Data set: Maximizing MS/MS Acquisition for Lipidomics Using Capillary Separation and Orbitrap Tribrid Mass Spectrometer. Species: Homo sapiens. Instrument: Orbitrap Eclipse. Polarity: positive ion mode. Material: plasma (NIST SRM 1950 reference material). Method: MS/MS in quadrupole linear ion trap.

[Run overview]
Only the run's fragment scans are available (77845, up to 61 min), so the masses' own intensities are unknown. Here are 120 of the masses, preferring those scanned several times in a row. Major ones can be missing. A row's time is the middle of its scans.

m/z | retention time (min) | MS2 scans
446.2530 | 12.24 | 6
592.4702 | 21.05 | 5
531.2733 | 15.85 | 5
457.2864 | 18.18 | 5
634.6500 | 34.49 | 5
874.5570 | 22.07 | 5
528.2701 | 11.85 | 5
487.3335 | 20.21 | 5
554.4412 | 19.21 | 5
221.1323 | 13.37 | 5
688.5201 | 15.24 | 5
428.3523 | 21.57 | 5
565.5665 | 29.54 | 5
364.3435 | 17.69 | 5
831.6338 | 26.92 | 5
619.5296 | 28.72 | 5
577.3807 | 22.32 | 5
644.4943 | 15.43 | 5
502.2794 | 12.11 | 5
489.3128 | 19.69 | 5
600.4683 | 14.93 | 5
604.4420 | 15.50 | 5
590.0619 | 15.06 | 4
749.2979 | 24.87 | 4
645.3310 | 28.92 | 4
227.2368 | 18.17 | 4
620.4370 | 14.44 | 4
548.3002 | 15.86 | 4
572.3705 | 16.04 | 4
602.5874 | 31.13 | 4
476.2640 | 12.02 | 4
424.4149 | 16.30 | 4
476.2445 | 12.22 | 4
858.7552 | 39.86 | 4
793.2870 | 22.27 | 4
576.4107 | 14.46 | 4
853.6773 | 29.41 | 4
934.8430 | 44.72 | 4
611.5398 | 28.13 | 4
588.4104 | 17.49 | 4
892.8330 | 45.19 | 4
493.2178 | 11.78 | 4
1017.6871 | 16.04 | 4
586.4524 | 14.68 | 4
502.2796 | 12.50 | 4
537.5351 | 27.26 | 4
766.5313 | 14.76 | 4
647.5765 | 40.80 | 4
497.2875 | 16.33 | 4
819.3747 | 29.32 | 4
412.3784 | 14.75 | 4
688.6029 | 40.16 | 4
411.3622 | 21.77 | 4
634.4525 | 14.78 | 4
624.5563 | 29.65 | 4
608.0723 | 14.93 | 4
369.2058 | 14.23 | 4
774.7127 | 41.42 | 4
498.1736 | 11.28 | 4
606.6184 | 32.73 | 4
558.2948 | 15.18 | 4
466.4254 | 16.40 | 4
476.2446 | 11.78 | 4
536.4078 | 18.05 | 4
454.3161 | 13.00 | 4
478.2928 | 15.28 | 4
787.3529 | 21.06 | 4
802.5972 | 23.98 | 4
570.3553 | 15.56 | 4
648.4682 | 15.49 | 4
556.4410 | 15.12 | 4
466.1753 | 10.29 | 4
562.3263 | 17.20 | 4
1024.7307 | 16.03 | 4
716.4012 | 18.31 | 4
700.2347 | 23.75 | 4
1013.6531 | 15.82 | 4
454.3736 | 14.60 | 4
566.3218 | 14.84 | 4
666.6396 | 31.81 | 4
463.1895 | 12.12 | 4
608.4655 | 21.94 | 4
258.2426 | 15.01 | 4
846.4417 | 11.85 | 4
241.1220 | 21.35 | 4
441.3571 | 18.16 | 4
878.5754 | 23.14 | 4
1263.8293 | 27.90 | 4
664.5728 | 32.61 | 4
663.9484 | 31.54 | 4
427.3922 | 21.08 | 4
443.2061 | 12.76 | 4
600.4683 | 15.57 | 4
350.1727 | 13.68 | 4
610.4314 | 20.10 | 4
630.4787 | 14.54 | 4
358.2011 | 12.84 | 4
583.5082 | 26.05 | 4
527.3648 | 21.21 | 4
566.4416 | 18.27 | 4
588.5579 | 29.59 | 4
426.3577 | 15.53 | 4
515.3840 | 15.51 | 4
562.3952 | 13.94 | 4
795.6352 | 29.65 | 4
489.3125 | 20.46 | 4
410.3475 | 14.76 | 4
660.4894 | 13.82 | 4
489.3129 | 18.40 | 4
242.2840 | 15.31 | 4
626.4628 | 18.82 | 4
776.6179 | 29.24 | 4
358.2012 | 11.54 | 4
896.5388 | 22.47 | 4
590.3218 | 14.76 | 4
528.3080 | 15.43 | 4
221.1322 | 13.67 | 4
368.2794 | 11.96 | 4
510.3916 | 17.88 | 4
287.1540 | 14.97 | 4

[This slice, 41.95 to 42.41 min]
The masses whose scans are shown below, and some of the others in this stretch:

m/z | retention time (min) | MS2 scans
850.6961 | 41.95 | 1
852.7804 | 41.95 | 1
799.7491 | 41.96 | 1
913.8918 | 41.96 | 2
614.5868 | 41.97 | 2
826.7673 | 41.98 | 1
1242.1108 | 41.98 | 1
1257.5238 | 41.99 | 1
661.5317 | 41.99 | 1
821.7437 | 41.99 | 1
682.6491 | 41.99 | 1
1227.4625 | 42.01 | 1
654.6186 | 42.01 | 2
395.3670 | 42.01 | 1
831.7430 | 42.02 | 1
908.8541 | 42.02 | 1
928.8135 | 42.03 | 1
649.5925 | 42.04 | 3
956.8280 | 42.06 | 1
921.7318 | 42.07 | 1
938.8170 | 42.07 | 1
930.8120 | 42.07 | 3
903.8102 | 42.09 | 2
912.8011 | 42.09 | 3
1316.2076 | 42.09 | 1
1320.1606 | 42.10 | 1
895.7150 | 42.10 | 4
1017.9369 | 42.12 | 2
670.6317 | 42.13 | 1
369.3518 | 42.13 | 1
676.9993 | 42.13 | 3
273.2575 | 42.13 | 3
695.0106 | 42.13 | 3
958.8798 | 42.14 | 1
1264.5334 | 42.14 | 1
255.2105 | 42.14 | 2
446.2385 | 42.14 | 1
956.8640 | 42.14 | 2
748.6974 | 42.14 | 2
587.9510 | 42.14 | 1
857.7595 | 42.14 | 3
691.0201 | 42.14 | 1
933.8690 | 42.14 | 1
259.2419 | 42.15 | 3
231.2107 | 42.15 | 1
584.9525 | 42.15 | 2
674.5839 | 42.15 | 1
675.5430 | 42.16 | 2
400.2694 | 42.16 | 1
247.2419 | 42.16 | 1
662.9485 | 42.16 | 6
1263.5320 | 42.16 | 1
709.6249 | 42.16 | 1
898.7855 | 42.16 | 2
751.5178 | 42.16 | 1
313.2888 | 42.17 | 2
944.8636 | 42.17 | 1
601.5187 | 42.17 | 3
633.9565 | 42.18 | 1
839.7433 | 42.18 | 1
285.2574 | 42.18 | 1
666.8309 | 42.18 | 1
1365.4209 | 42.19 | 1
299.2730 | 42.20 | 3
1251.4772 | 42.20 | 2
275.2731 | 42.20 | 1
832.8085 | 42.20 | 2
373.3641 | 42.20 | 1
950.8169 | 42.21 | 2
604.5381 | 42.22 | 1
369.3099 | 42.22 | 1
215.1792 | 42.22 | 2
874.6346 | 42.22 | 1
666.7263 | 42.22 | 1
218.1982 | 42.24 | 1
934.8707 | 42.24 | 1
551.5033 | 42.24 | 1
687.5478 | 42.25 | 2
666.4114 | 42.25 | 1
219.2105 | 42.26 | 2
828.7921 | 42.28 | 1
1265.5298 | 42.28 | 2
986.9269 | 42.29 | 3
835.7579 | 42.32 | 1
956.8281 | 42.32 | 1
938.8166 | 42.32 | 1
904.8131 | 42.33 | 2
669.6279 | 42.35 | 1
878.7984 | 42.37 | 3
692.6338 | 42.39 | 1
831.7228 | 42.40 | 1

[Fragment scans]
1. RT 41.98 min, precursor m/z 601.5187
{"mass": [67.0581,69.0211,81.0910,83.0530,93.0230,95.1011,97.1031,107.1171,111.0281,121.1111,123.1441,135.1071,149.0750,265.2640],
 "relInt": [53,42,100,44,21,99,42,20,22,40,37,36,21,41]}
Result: Best ion formula, uncertain: C39H69O4+.

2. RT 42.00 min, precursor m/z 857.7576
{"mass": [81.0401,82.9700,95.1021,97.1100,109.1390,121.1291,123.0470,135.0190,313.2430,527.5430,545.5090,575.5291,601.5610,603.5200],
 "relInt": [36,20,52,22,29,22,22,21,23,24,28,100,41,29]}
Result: Best ion formula, uncertain: C55H101O6+. This scan alone may not settle the call. Much of the strong signal is not assigned to this ion.

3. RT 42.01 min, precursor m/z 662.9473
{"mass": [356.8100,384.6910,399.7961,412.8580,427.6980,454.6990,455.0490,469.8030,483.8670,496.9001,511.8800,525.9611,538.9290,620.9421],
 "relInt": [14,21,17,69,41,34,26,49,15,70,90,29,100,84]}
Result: Likely inorganic or metal-containing ion. Confidence 0.65.

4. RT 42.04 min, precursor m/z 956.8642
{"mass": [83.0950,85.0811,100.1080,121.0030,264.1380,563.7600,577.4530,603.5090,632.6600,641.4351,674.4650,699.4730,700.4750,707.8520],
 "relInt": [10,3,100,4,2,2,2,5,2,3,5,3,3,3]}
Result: Best ion formula, uncertain: C61H114NO6+. Much of the strong signal is not assigned to this ion.

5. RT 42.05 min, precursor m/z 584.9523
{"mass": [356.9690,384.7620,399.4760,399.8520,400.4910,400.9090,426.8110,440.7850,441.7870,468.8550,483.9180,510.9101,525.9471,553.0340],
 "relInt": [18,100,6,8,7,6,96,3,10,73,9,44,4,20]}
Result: Likely inorganic or metal-containing ion. Confidence 0.65.

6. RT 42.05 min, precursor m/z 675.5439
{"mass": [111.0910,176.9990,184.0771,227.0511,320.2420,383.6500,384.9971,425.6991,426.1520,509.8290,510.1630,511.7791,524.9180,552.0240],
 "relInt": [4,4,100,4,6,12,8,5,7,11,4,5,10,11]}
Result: The ion is C37H76N2O6P+.

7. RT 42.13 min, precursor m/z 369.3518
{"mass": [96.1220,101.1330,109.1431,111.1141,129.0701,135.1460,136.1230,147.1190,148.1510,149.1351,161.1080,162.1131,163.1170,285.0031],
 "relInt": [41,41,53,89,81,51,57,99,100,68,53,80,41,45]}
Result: No confident match or formula.

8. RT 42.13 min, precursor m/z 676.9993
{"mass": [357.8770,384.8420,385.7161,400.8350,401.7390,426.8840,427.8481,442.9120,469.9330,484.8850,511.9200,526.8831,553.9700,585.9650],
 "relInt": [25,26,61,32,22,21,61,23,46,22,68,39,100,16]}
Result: Likely inorganic or metal-containing ion. Confidence 0.65.

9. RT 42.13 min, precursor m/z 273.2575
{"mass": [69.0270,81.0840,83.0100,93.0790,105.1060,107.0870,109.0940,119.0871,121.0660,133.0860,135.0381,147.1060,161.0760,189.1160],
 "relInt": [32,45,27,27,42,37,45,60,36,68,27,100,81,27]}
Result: The ion is C20H33+. This scan alone may not settle the call. Much of the strong signal is not assigned to this ion.

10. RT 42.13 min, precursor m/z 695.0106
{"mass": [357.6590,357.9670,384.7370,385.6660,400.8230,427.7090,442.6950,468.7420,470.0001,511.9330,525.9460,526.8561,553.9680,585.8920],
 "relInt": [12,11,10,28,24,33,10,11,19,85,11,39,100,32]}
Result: Likely inorganic or metal-containing ion. Confidence 0.65.

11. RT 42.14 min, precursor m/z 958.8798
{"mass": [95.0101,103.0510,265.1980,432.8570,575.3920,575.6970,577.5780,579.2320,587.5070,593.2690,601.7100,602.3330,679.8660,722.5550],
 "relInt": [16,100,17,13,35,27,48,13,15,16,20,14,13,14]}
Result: Best ion formula, uncertain: C61H116NO6+. Much of the strong signal is not assigned to this ion.

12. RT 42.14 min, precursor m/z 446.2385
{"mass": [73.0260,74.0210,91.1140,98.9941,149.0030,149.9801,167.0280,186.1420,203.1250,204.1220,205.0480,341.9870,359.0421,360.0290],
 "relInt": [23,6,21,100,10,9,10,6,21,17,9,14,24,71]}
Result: Best ion formula, uncertain: C21H36NO9+. Much of the strong signal is not assigned to this ion.

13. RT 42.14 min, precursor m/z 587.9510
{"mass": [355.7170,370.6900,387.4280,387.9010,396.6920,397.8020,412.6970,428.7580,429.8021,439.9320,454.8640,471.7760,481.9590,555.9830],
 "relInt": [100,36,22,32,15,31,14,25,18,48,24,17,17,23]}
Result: Likely inorganic or metal-containing ion. Confidence 0.65.

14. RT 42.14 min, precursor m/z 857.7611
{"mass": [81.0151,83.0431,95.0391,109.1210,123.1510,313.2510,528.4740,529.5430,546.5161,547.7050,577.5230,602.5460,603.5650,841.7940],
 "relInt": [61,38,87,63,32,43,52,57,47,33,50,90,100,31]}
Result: Best ion formula, uncertain: C55H101O6+. This scan alone may not settle the call. Much of the strong signal is not assigned to this ion.

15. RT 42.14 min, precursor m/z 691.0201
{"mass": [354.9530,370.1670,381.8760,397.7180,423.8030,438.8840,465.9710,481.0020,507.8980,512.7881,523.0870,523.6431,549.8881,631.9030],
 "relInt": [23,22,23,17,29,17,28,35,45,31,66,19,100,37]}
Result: Likely inorganic or metal-containing ion. Confidence 0.65.

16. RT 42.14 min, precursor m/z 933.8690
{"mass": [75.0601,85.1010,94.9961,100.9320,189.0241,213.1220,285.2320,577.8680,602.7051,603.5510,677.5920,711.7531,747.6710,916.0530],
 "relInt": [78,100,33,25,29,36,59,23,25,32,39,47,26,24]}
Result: Not annotated.

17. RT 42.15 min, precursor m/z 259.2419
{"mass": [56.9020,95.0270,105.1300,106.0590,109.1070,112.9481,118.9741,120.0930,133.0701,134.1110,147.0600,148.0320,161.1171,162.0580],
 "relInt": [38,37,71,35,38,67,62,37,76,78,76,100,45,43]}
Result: The ion is C19H31+. This scan alone may not settle the call. Much of the strong signal is not assigned to this ion.

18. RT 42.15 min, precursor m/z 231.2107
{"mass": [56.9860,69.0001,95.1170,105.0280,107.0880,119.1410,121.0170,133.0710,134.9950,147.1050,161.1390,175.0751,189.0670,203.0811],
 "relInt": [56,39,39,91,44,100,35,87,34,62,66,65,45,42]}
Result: No annotation.

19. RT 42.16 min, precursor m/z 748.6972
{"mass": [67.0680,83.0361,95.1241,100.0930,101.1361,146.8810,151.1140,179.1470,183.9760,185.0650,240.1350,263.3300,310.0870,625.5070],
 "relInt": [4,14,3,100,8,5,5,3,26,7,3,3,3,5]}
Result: Best ion formula, uncertain: C51H90NO2+. Much of the strong signal is not assigned to this ion.

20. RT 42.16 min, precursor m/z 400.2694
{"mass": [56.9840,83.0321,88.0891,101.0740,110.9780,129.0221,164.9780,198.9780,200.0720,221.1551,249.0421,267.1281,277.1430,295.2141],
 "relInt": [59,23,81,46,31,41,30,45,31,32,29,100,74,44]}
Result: Best ion formula, uncertain: C21H38NO6+. This scan alone may not settle the call. Much of the strong signal is not assigned to this ion.

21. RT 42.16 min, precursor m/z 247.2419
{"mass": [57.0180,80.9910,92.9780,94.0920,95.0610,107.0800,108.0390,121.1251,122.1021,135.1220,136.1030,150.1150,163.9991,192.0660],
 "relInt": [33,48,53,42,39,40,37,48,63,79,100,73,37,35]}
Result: Best ion formula, uncertain: C18H31+. Much of the strong signal is not assigned to this ion.

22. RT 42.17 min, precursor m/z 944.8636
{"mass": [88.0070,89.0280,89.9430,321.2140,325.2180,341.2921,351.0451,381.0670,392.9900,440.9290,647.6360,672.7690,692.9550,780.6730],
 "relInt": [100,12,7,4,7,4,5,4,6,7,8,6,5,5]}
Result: Best ion formula, uncertain: C60H114NO6+. Much of the strong signal is not assigned to this ion.

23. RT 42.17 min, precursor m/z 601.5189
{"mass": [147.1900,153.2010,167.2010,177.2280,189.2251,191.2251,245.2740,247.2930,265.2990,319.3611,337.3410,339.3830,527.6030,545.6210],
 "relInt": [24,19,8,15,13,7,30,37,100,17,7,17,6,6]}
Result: The ion is C39H69O4+. This scan alone may not settle the call.

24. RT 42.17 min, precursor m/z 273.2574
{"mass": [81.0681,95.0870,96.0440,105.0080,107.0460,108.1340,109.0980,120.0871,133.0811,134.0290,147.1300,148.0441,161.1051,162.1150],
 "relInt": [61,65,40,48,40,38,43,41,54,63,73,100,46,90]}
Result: The ion is C20H33+. This scan alone may not settle the call. Much of the strong signal is not assigned to this ion.

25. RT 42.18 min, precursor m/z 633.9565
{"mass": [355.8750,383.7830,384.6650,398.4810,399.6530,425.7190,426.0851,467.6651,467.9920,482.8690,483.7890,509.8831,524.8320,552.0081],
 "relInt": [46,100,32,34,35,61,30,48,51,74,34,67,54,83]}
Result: Likely inorganic or metal-containing ion. Confidence 0.65.

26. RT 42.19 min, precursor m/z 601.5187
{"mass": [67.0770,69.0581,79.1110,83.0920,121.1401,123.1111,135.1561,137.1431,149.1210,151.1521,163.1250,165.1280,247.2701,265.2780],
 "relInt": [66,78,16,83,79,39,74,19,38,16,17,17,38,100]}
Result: The ion is C39H69O4+. This scan alone may not settle the call. Much of the strong signal is not assigned to this ion.

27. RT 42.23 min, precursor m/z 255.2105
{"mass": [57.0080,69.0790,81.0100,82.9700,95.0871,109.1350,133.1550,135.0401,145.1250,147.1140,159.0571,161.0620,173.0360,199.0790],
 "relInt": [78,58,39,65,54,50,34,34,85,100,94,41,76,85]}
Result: Unassigned.

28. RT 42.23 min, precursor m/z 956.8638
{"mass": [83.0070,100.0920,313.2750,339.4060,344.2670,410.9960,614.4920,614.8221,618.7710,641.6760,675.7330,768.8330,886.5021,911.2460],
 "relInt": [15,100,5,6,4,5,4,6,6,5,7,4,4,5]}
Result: Best ion formula, uncertain: C61H114NO6+. Much of the strong signal is not assigned to this ion.

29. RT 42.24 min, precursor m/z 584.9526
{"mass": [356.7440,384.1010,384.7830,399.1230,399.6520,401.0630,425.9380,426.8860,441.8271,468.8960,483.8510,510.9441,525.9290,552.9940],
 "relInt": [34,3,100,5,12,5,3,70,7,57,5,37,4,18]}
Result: Likely inorganic or metal-containing ion. Confidence 0.65.

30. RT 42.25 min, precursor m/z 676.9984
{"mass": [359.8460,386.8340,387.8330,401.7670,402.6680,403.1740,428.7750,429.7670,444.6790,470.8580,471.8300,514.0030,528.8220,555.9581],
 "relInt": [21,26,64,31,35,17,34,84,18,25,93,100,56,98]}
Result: Likely inorganic or metal-containing ion. Confidence 0.65.

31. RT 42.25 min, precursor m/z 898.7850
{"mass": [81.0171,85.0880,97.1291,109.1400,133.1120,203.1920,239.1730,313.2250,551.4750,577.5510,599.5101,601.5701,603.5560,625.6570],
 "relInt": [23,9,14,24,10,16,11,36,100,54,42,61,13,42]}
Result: The ion is C57H104NO6+.

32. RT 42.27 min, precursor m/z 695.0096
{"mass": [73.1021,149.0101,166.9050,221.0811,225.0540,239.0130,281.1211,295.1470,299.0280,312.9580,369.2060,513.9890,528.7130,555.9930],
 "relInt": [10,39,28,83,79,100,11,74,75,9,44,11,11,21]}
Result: Likely inorganic or metal-containing ion. This scan alone may not settle the call. Confidence 0.72.

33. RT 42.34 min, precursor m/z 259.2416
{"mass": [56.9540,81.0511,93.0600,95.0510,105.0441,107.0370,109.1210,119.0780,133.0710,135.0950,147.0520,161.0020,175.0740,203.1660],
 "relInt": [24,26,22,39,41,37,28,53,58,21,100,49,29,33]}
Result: Best ion formula, uncertain: C19H31+. This scan alone may not settle the call. Much of the strong signal is not assigned to this ion.

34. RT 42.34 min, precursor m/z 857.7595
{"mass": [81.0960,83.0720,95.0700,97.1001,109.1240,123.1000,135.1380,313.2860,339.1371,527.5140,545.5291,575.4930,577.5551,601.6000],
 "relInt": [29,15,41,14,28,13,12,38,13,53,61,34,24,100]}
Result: Best ion formula, uncertain: C55H101O6+.

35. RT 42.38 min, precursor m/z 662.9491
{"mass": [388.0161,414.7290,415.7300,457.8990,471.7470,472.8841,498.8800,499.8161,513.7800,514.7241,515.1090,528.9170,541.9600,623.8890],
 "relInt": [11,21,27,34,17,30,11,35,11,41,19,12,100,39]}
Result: Likely inorganic or metal-containing ion. Confidence 0.65.

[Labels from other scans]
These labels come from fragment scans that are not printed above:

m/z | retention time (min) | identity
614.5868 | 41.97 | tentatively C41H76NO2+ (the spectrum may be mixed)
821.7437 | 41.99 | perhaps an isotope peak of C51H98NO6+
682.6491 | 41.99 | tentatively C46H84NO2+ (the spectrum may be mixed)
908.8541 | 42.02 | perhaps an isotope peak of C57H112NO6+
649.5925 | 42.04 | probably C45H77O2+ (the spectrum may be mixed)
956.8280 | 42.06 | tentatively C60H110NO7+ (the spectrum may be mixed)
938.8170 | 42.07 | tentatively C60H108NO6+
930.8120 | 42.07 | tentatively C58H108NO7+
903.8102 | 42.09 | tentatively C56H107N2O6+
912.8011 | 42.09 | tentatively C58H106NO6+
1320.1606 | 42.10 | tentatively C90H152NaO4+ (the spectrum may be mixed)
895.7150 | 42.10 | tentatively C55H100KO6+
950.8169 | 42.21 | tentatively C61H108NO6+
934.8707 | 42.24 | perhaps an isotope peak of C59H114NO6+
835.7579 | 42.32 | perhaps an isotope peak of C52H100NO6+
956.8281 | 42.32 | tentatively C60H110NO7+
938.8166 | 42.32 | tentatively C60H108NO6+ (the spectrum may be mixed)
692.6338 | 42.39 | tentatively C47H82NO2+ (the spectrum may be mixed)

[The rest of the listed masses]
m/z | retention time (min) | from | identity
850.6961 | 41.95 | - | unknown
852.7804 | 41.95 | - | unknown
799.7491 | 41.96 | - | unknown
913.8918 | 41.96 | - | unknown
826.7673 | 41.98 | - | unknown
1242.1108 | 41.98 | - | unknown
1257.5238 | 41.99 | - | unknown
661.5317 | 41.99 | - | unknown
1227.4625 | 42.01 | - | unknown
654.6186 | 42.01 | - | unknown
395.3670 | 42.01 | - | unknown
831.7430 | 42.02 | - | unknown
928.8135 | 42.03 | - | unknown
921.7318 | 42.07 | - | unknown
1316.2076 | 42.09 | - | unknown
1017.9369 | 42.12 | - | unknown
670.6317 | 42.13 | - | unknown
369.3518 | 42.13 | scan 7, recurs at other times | unknown (perhaps background, or a peak's tail)
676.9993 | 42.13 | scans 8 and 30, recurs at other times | probably an inorganic or metal-containing ion (perhaps background, or a peak's tail)
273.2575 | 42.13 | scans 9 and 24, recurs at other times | probably C20H33+ (the spectrum may be mixed) (perhaps background, or a peak's tail)
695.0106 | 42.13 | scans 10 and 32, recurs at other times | probably an inorganic or metal-containing ion (perhaps background, or a peak's tail)
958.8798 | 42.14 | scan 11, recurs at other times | tentatively C61H116NO6+ (the spectrum may be mixed) (perhaps background, or a peak's tail)
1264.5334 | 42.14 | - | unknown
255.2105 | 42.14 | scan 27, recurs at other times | unknown (perhaps background, or a peak's tail)
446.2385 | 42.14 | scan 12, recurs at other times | tentatively C21H36NO9+ (the spectrum may be mixed) (perhaps background, or a peak's tail)
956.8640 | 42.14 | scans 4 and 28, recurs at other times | tentatively C61H114NO6+ (the spectrum may be mixed) (perhaps background, or a peak's tail)
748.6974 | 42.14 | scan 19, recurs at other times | tentatively C51H90NO2+ (the spectrum may be mixed) (perhaps background, or a peak's tail)
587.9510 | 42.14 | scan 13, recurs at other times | probably an inorganic or metal-containing ion (perhaps background, or a peak's tail)
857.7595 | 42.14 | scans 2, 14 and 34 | tentatively C55H101O6+ (the spectrum may be mixed)
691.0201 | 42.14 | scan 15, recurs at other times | probably an inorganic or metal-containing ion (perhaps background, or a peak's tail)
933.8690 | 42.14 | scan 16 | unknown
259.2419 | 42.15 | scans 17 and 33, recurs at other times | probably C19H31+ (the spectrum may be mixed) (perhaps background, or a peak's tail)
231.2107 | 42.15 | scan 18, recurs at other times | unknown (perhaps background, or a peak's tail)
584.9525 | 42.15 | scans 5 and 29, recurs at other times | probably an inorganic or metal-containing ion (perhaps background, or a peak's tail)
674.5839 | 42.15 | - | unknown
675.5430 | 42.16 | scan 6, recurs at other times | probably C37H76N2O6P+ (perhaps background, or a peak's tail)
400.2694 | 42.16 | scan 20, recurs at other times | tentatively C21H38NO6+ (the spectrum may be mixed) (perhaps background, or a peak's tail)
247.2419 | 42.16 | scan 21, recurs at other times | tentatively C18H31+ (the spectrum may be mixed) (perhaps background, or a peak's tail)
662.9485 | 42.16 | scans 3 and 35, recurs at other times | probably an inorganic or metal-containing ion (perhaps background, or a peak's tail)
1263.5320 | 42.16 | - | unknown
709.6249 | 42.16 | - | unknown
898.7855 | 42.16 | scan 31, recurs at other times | probably C57H104NO6+ (perhaps background, or a peak's tail)
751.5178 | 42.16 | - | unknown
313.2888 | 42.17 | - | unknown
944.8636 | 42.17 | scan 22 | tentatively C60H114NO6+ (the spectrum may be mixed)
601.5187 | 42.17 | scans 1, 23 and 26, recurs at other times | tentatively C39H69O4+ (perhaps background, or a peak's tail)
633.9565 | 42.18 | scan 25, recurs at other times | probably an inorganic or metal-containing ion (perhaps background, or a peak's tail)
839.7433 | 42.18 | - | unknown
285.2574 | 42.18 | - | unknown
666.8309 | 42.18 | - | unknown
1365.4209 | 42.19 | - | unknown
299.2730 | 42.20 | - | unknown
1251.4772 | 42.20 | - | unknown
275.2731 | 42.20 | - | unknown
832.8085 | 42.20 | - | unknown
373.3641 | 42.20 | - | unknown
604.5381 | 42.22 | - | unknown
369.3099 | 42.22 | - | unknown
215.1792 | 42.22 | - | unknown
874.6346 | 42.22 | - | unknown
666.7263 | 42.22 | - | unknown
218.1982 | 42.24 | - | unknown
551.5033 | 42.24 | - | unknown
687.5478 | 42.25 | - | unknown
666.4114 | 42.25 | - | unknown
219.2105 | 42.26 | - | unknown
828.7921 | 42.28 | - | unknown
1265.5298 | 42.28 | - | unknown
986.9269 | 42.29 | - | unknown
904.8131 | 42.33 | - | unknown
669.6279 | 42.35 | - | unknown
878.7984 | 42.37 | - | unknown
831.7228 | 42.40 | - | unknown